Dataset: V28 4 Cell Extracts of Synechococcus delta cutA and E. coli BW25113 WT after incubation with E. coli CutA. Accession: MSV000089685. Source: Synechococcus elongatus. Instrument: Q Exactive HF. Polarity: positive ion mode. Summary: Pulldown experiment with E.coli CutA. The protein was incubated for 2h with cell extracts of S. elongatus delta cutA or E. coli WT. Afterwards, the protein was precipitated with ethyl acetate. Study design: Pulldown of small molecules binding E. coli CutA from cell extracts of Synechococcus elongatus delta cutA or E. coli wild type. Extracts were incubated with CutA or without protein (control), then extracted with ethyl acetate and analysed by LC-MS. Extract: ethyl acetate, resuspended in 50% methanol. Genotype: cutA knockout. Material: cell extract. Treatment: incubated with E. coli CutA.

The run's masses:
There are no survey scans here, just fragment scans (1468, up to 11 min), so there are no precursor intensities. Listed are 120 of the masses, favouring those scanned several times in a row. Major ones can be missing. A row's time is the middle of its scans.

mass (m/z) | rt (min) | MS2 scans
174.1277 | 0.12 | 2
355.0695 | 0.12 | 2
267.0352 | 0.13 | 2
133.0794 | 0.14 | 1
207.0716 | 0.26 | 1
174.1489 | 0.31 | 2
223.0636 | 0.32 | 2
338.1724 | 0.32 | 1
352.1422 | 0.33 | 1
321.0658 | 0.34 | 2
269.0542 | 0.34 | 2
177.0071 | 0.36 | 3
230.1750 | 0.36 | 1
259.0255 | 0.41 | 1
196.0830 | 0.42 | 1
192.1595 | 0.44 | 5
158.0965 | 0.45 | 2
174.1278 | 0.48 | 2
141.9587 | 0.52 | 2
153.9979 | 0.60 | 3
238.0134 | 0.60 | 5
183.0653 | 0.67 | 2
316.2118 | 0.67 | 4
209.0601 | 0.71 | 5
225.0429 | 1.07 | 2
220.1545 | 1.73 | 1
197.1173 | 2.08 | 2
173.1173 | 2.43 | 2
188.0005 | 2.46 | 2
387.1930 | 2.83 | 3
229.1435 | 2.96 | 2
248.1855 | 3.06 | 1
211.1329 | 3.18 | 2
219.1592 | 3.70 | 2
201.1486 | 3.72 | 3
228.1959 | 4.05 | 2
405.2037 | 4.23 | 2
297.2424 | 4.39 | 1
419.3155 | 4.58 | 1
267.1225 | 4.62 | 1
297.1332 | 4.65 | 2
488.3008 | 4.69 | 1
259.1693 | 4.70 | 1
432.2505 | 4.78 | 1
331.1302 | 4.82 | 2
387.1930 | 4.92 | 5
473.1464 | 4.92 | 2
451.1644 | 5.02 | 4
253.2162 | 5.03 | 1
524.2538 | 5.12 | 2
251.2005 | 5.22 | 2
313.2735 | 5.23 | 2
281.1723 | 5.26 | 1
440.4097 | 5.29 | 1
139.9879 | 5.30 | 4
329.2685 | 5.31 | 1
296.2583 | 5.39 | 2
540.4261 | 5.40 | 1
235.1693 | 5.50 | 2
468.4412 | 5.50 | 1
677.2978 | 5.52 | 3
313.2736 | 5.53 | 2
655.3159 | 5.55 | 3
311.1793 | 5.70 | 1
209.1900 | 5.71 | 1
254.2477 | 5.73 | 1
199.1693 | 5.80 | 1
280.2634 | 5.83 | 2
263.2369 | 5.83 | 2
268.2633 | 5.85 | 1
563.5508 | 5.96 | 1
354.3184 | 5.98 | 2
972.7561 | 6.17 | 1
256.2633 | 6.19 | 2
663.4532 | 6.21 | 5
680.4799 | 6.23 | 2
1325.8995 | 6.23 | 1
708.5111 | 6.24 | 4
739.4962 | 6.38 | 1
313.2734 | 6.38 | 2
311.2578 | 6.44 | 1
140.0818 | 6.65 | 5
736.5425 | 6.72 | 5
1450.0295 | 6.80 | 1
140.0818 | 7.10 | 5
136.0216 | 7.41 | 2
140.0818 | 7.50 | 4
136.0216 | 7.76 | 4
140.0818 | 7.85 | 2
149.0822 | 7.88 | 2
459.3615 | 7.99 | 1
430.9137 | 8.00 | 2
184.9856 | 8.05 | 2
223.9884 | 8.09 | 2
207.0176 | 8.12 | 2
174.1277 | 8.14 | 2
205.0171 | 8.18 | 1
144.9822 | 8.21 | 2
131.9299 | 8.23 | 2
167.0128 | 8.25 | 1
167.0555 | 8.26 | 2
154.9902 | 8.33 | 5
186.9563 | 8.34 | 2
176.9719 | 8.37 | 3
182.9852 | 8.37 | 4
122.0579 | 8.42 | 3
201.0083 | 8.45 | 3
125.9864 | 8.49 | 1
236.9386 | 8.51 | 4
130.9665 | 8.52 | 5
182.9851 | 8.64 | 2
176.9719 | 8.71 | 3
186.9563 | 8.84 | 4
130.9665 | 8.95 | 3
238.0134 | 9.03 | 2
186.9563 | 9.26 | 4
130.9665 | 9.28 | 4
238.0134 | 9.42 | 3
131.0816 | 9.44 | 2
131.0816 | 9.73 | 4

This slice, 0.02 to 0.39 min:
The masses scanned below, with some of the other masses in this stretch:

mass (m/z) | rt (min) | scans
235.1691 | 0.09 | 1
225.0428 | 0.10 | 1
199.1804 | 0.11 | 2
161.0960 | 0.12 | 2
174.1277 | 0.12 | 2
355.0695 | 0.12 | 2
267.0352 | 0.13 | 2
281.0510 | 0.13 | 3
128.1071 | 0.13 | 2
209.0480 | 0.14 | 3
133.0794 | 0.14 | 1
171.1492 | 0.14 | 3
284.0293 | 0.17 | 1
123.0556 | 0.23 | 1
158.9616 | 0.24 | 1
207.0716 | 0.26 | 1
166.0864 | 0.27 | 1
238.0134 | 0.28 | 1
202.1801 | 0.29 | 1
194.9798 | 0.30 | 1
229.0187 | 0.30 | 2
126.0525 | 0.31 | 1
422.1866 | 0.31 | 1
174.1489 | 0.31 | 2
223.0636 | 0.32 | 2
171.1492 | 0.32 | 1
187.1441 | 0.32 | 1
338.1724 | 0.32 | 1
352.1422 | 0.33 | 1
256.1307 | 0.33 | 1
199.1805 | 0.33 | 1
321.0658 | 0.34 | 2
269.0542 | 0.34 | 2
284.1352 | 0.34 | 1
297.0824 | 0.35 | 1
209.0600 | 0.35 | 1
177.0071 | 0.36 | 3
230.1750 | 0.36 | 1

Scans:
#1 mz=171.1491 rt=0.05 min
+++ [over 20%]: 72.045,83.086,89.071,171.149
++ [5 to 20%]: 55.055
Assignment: Likely formula C9H18N2O ([M+H]+, ion C9H19N2O+).
Candidates for C9H18N2O [M+H]+, with the chance of each:
- 3-Cyclohexyl-1,1-dimethylurea, CN(C)C(=O)NC1CCCCC1, p=28%
- not listed, p=72%
Assigned peaks:
- 55.055 = C4H7+
- 72.045 = C3H6NO+ loss of C6H13N
- 83.086 = C6H11+ loss of C3H8N2O
- 89.071 = C3H9N2O+ loss of C6H10
- 171.149 = precursor

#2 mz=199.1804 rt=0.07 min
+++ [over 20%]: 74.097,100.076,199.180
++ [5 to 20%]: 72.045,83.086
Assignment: Likely formula C11H22N2O ([M+H]+, ion C11H23N2O+). Likely class: Organic carbonic acids and derivatives.
Candidates for C11H22N2O [M+H]+, with the chance of each:
- 3-cyclohexyl-1,1-diethylurea, CCN(CC)C(=O)NC1CCCCC1, p=20%
- not listed, p=80%
Assigned peaks:
- 72.045 = C3H6NO+
- 74.097 = C4H12N+
- 83.086 = C6H11+
- 100.076 = C5H10NO+ loss of C6H13N
- 199.180 = precursor

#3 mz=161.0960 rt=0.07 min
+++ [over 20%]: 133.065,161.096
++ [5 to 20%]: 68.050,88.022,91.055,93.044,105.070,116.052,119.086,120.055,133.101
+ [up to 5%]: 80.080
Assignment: Composition C11H13O+; not identified further.
Candidates for C11H14O2 [M+H-H2O]+, with the chance of each:
- 3-(4-ethylphenyl)propanoic Acid, CCc1ccc(CCC(=O)O)cc1, p=7%
- Ethyl 3-phenylpropionate, CCOC(=O)CCc1ccccc1, p=6%
- not listed, p=87%
Assigned peaks:
- 91.055 = C7H7+ loss of C4H6O
- 105.070 = C8H9+ loss of C3H4O
- 119.086 = C9H11+ loss of C2H2O
- 133.065 = C9H9O+ loss of C2H4
- 133.101 = C10H13+ loss of CO
- 161.096 = precursor

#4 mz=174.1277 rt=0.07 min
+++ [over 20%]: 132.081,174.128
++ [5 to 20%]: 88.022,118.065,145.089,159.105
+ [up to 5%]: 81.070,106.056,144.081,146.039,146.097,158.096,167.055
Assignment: Likely 2,2,4-Trimethyl-1,2-dihydroquinoline, CC1=CC(C)(C)Nc2ccccc21 (C12H15N, [M+H]+).
Candidates for C12H15N [M+H]+, with the chance of each:
- 2,2,4-Trimethyl-1,2-dihydroquinoline, CC1=CC(C)(C)Nc2ccccc21, p=82%
- not listed, p=18%
Assigned peaks:
- 81.070 = C6H9+ loss of C6H7N
- 118.065 = C8H8N+ loss of C4H8
- 132.081 = C9H10N+ loss of C3H6
- 144.081 = C10H10N+ loss of C2H6
- 145.089 = C10H11N+•
- 146.097 = C10H12N+ loss of C2H4
- 159.105 = C11H13N+•
- 174.128 = precursor

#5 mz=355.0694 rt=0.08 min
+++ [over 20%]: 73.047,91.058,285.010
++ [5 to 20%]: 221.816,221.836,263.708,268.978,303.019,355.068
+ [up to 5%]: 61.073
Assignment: Reads as siloxane background ion.

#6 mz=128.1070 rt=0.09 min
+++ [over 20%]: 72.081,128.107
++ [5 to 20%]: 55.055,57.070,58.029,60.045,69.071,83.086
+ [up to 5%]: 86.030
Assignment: Composition C7H14NO+; not identified further.
Assigned peaks:
- 55.055 = C4H7+ loss of C3H7NO
- 57.070 = C4H9+ loss of C3H5NO
- 58.029 = C2H4NO+ loss of C5H10
- 60.045 = C2H6NO+ loss of C5H8
- 69.071 = C5H9+ loss of C2H5NO
- 72.081 = C4H10N+ loss of C3H4O
- 83.086 = C6H11+ loss of CH3NO
- 128.107 = precursor

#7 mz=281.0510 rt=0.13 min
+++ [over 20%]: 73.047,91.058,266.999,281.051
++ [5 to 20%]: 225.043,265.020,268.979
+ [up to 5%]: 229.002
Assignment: Reads as siloxane background ion.

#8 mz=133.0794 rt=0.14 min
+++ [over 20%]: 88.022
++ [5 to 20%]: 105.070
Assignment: Likely Tetramethylthiourea, CN(C)C(=S)N(C)C (C5H12N2S, [M+H]+). Likely class: Thioureas.
Candidates for C5H12N2S [M+H]+, with the chance of each:
- Tetramethylthiourea, CN(C)C(=S)N(C)C, p=74%
- not listed, p=26%
Assigned peaks:
- 88.022 = C3H6NS+ loss of C2H7N

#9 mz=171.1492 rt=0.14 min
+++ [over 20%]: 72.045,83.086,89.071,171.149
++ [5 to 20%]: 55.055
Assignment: Likely formula C9H18N2O ([M+H]+, ion C9H19N2O+).
Candidates for C9H18N2O [M+H]+, with the chance of each:
- 3-Cyclohexyl-1,1-dimethylurea, CN(C)C(=O)NC1CCCCC1, p=28%
- not listed, p=72%
Assigned peaks:
- 55.055 = C4H7+
- 72.045 = C3H6NO+ loss of C6H13N
- 83.086 = C6H11+ loss of C3H8N2O
- 89.071 = C3H9N2O+ loss of C6H10
- 171.149 = precursor

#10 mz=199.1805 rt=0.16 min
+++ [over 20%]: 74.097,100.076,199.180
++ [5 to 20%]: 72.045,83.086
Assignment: Likely formula C11H22N2O ([M+H]+, ion C11H23N2O+). Likely class: Organic carbonic acids and derivatives.
Candidates for C11H22N2O [M+H]+, with the chance of each:
- 3-cyclohexyl-1,1-diethylurea, CCN(CC)C(=O)NC1CCCCC1, p=20%
- not listed, p=80%
Assigned peaks:
- 72.045 = C3H6NO+
- 74.097 = C4H12N+
- 83.086 = C6H11+
- 100.076 = C5H10NO+ loss of C6H13N
- 199.180 = precursor

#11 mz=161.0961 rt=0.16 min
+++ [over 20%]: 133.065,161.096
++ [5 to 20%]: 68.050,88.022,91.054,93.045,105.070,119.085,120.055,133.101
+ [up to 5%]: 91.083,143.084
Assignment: Composition C11H13O+; not identified further.
Candidates for C11H14O2 [M+H-H2O]+, with the chance of each:
- 3-(4-ethylphenyl)propanoic Acid, CCc1ccc(CCC(=O)O)cc1, p=7%
- Ethyl 3-phenylpropionate, CCOC(=O)CCc1ccccc1, p=6%
- not listed, p=87%
Assigned peaks:
- 91.054 = C7H7+ loss of C4H6O
- 105.070 = C8H9+ loss of C3H4O
- 119.085 = C9H11+ loss of C2H2O
- 133.065 = C9H9O+ loss of C2H4
- 133.101 = C10H13+ loss of CO
- 161.096 = precursor

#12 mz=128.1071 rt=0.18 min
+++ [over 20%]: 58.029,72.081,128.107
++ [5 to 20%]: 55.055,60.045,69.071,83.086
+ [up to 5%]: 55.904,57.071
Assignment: Composition C7H14NO+; not identified further.
Assigned peaks:
- 55.055 = C4H7+ loss of C3H7NO
- 57.071 = C4H9+ loss of C3H5NO
- 58.029 = C2H4NO+ loss of C5H10
- 60.045 = C2H6NO+ loss of C5H8
- 69.071 = C5H9+ loss of C2H5NO
- 72.081 = C4H10N+ loss of C3H4O
- 83.086 = C6H11+ loss of CH3NO
- 128.107 = precursor

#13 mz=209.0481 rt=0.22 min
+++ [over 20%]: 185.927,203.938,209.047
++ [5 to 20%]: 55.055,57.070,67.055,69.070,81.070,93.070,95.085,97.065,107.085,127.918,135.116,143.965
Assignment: Reads as inorganic or metal-containing ion.

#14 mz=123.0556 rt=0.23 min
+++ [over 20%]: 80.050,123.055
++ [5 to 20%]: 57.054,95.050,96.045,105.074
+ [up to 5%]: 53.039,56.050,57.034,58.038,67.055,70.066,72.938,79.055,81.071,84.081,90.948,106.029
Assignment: Likely Nicotinamide, NC(=O)c1cccnc1 (C6H6N2O, [M+H]+).

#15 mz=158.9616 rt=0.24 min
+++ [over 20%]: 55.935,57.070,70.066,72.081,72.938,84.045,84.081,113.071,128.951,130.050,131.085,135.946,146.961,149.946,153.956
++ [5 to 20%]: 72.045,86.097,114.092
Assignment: Reads as salt cluster ion. A better scan would help confirm this.

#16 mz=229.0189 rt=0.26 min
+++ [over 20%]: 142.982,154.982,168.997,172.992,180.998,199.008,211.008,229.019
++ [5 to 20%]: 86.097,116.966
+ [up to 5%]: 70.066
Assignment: Neutral losses: H2O to 211.008, CH2O to 199.008, C2H4O2 to 168.997. Formula: undetermined. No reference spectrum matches.

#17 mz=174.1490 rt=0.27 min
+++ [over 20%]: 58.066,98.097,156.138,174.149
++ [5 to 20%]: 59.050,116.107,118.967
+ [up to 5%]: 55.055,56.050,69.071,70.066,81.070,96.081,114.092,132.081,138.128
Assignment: Composition C9H20NO2+; not identified further.
Assigned peaks:
- 55.055 = C4H7+
- 56.050 = C3H6N+
- 58.066 = C3H8N+
- 59.050 = C3H7O+
- 69.071 = C5H9+
- 70.066 = C4H8N+
- 81.070 = C6H9+
- 96.081 = C6H10N+
- 98.097 = C6H12N+ loss of C3H8O2
- 114.092 = C6H12NO+ loss of C3H8O
- 116.107 = C6H14NO+ loss of C3H6O
- 138.128 = C9H16N+ loss of 2 H2O
- 156.138 = C9H18NO+ loss of H2O
- 174.149 = precursor

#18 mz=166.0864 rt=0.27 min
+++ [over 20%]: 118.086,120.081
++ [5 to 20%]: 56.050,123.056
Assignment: Likely Phenylalanine, NC(Cc1ccccc1)C(=O)O (C9H11NO2, [M+H]+).
Candidates for C9H11NO2 [M+H]+, with the chance of each:
- Phenylalanine, NC(Cc1ccccc1)C(=O)O, p=74%
- not listed, p=26%
Assigned peaks:
- 56.050 = C3H6N+
- 120.081 = C8H10N+ phenylalanine immonium

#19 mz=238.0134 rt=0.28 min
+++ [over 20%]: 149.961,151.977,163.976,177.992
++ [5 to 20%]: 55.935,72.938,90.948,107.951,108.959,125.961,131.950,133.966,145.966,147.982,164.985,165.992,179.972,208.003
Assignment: Reads as inorganic or metal-containing ion.

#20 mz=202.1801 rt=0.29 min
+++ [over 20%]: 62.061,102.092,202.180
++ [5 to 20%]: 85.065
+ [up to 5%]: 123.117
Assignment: C11H23NO2, seen as [M+H]+. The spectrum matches 4-Hydroxy-1-(2-hydroxyethyl)-2,2,6,6-tetramethylpiperidine, CC1(C)CC(O)CC(C)(C)N1CCO (MSI level 2).
Assigned peaks:
- 62.061 = C2H8NO+
- 85.065 = C5H9O+
- 102.092 = C5H12NO+
- 123.117 = C9H15+
- 202.180 = precursor

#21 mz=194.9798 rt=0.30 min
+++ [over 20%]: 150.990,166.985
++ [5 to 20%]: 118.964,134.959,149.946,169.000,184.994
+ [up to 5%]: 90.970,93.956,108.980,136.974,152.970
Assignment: Reads as inorganic or metal-containing ion.

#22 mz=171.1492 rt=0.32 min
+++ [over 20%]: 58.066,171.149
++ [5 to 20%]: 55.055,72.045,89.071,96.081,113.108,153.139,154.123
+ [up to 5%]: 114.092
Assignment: Likely formula C9H18N2O ([M+H]+, ion C9H19N2O+).
Candidates for C9H18N2O [M+H]+, with the chance of each:
- CC1(C)CC(=NO)CC(C)(C)N1, p=38%
- not listed, p=62%
Assigned peaks:
- 55.055 = C4H7+
- 58.066 = C3H8N+
- 72.045 = C3H6NO+ loss of C6H13N
- 89.071 = C3H9N2O+ loss of C6H10
- 96.081 = C6H10N+ loss of C3H9NO
- 113.108 = C6H13N2+ loss of C3H6O
- 114.092 = C6H12NO+ loss of C3H7N
- 153.139 = C9H17N2+ loss of H2O
- 154.123 = C9H16NO+ loss of NH3
- 171.149 = precursor

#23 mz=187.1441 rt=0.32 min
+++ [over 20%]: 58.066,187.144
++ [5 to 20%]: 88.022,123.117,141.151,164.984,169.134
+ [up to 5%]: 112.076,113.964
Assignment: Tentatively 2,2,6,6-tetramethyl-4-nitropiperidine, CC1(C)CC([N+](=O)[O-])CC(C)(C)N1 (C9H18N2O2, [M+H]+).
Candidates for C9H18N2O2 [M+H]+, with the chance of each:
- 2,2,6,6-tetramethyl-4-nitropiperidine, CC1(C)CC([N+](=O)[O-])CC(C)(C)N1, p=59%
- not listed, p=41%
Assigned peaks:
- 58.066 = C3H8N+
- 112.076 = C6H10NO+ loss of C3H9NO
- 169.134 = C9H17N2O+ loss of H2O
- 187.144 = precursor

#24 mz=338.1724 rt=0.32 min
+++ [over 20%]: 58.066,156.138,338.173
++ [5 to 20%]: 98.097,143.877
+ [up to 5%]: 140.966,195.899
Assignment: Fragments with one fitting formula: 156.138 C9H18NO+, 98.097 C6H12N+. Formula: undetermined. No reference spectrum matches.

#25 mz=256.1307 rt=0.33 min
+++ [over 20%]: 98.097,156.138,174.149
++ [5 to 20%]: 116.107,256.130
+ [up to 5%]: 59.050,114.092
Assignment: Fragments with one fitting formula: 174.149 C9H20NO2+, 156.138 C9H18NO+, 116.107 C6H14NO+, 98.097 C6H12N+. Candidate ion formulas, none certain: C9H23NO5P+ 0.16. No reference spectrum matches.

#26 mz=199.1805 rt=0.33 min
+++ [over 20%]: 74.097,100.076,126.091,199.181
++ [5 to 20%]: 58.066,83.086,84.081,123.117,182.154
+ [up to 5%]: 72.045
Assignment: Composition C11H23N2O+; not identified further.
Candidates for C11H22N2O [M+H]+, with the chance of each:
- 2-amino-N,N-diethylcyclohexane-1-carboxamide, CCN(CC)C(=O)C1CCCCC1N, p=8%
- N-(2,2,6,6-tetramethylpiperidin-4-yl)acetamide, CC(=O)NC1CC(C)(C)NC(C)(C)C1, p=5%
- not listed, p=87%
Assigned peaks:
- 58.066 = C3H8N+
- 72.045 = C3H6NO+
- 74.097 = C4H12N+
- 83.086 = C6H11+
- 84.081 = C5H10N+
- 100.076 = C5H10NO+ loss of C6H13N
- 123.117 = C9H15+ loss of C2H8N2O
- 126.091 = C7H12NO+ loss of C4H11N
- 182.154 = C11H20NO+ loss of NH3
- 199.181 = precursor

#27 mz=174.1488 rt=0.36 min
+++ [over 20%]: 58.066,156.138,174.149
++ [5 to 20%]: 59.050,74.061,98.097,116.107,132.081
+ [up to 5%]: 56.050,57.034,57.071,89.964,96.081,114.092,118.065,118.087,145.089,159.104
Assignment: Composition C9H20NO2+; not identified further.
Assigned peaks:
- 56.050 = C3H6N+
- 57.034 = C3H5O+
- 57.071 = C4H9+
- 58.066 = C3H8N+
- 59.050 = C3H7O+
- 74.061 = C3H8NO+
- 96.081 = C6H10N+
- 98.097 = C6H12N+ loss of C3H8O2
- 114.092 = C6H12NO+ loss of C3H8O
- 116.107 = C6H14NO+ loss of C3H6O
- 118.087 = C5H12NO2+ loss of C4H8
- 156.138 = C9H18NO+ loss of H2O
- 174.149 = precursor

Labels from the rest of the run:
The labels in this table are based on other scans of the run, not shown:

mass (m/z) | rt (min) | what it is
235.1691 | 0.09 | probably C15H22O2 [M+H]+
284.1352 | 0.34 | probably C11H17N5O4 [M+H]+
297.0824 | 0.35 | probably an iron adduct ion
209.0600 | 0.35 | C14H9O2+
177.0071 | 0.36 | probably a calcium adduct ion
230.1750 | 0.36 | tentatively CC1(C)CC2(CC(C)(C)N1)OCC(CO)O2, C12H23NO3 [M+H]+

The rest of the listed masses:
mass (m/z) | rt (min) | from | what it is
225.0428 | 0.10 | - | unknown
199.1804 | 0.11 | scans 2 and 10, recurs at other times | probably C11H22N2O [M+H]+ (perhaps background, or a peak's tail)
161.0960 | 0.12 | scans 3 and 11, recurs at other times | C11H13O+ (perhaps background, or a peak's tail)
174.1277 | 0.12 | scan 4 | likely 2,2,4-Trimethyl-1,2-dihydroquinoline, C12H15N [M+H]+, usually a lab contaminant
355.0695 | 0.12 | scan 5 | probably a siloxane background ion
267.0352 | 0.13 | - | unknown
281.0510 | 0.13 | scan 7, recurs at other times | probably a siloxane background ion (perhaps background, or a peak's tail)
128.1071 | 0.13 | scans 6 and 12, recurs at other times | C7H14NO+ (perhaps background, or a peak's tail)
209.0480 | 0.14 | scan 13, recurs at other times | probably an inorganic or metal-containing ion (perhaps background, or a peak's tail)
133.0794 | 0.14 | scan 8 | likely Tetramethylthiourea, C5H12N2S [M+H]+, usually a lab contaminant
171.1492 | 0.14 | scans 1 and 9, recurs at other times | probably C9H18N2O [M+H]+ (perhaps background, or a peak's tail)
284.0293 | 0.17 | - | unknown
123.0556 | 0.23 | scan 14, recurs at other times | likely Nicotinamide, C6H6N2O [M+H]+ (perhaps background, or a peak's tail)
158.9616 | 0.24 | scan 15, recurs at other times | probably a salt cluster ion (perhaps background, or a peak's tail)
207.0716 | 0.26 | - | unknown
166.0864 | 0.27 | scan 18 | likely Phenylalanine, C9H11NO2 [M+H]+
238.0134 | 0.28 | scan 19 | probably an inorganic or metal-containing ion
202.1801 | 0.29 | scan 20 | putatively 4-Hydroxy-1-(2-hydroxyethyl)-2,2,6,6-tetramethylpiperidine, C11H23NO2 [M+H]+, usually a lab contaminant
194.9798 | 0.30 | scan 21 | probably an inorganic or metal-containing ion
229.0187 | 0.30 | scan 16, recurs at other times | unknown (perhaps background, or a peak's tail)
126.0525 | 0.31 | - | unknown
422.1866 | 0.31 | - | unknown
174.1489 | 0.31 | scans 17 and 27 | C9H20NO2+
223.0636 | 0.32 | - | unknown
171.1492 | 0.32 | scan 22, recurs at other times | probably C9H18N2O [M+H]+ (perhaps background, or a peak's tail)
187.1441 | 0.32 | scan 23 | tentatively 2,2,6,6-tetramethyl-4-nitropiperidine, C9H18N2O2 [M+H]+, usually a lab contaminant
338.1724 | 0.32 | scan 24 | unknown
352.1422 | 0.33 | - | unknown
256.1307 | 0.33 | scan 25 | unknown
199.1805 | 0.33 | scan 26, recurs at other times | C11H23N2O+ (perhaps background, or a peak's tail)
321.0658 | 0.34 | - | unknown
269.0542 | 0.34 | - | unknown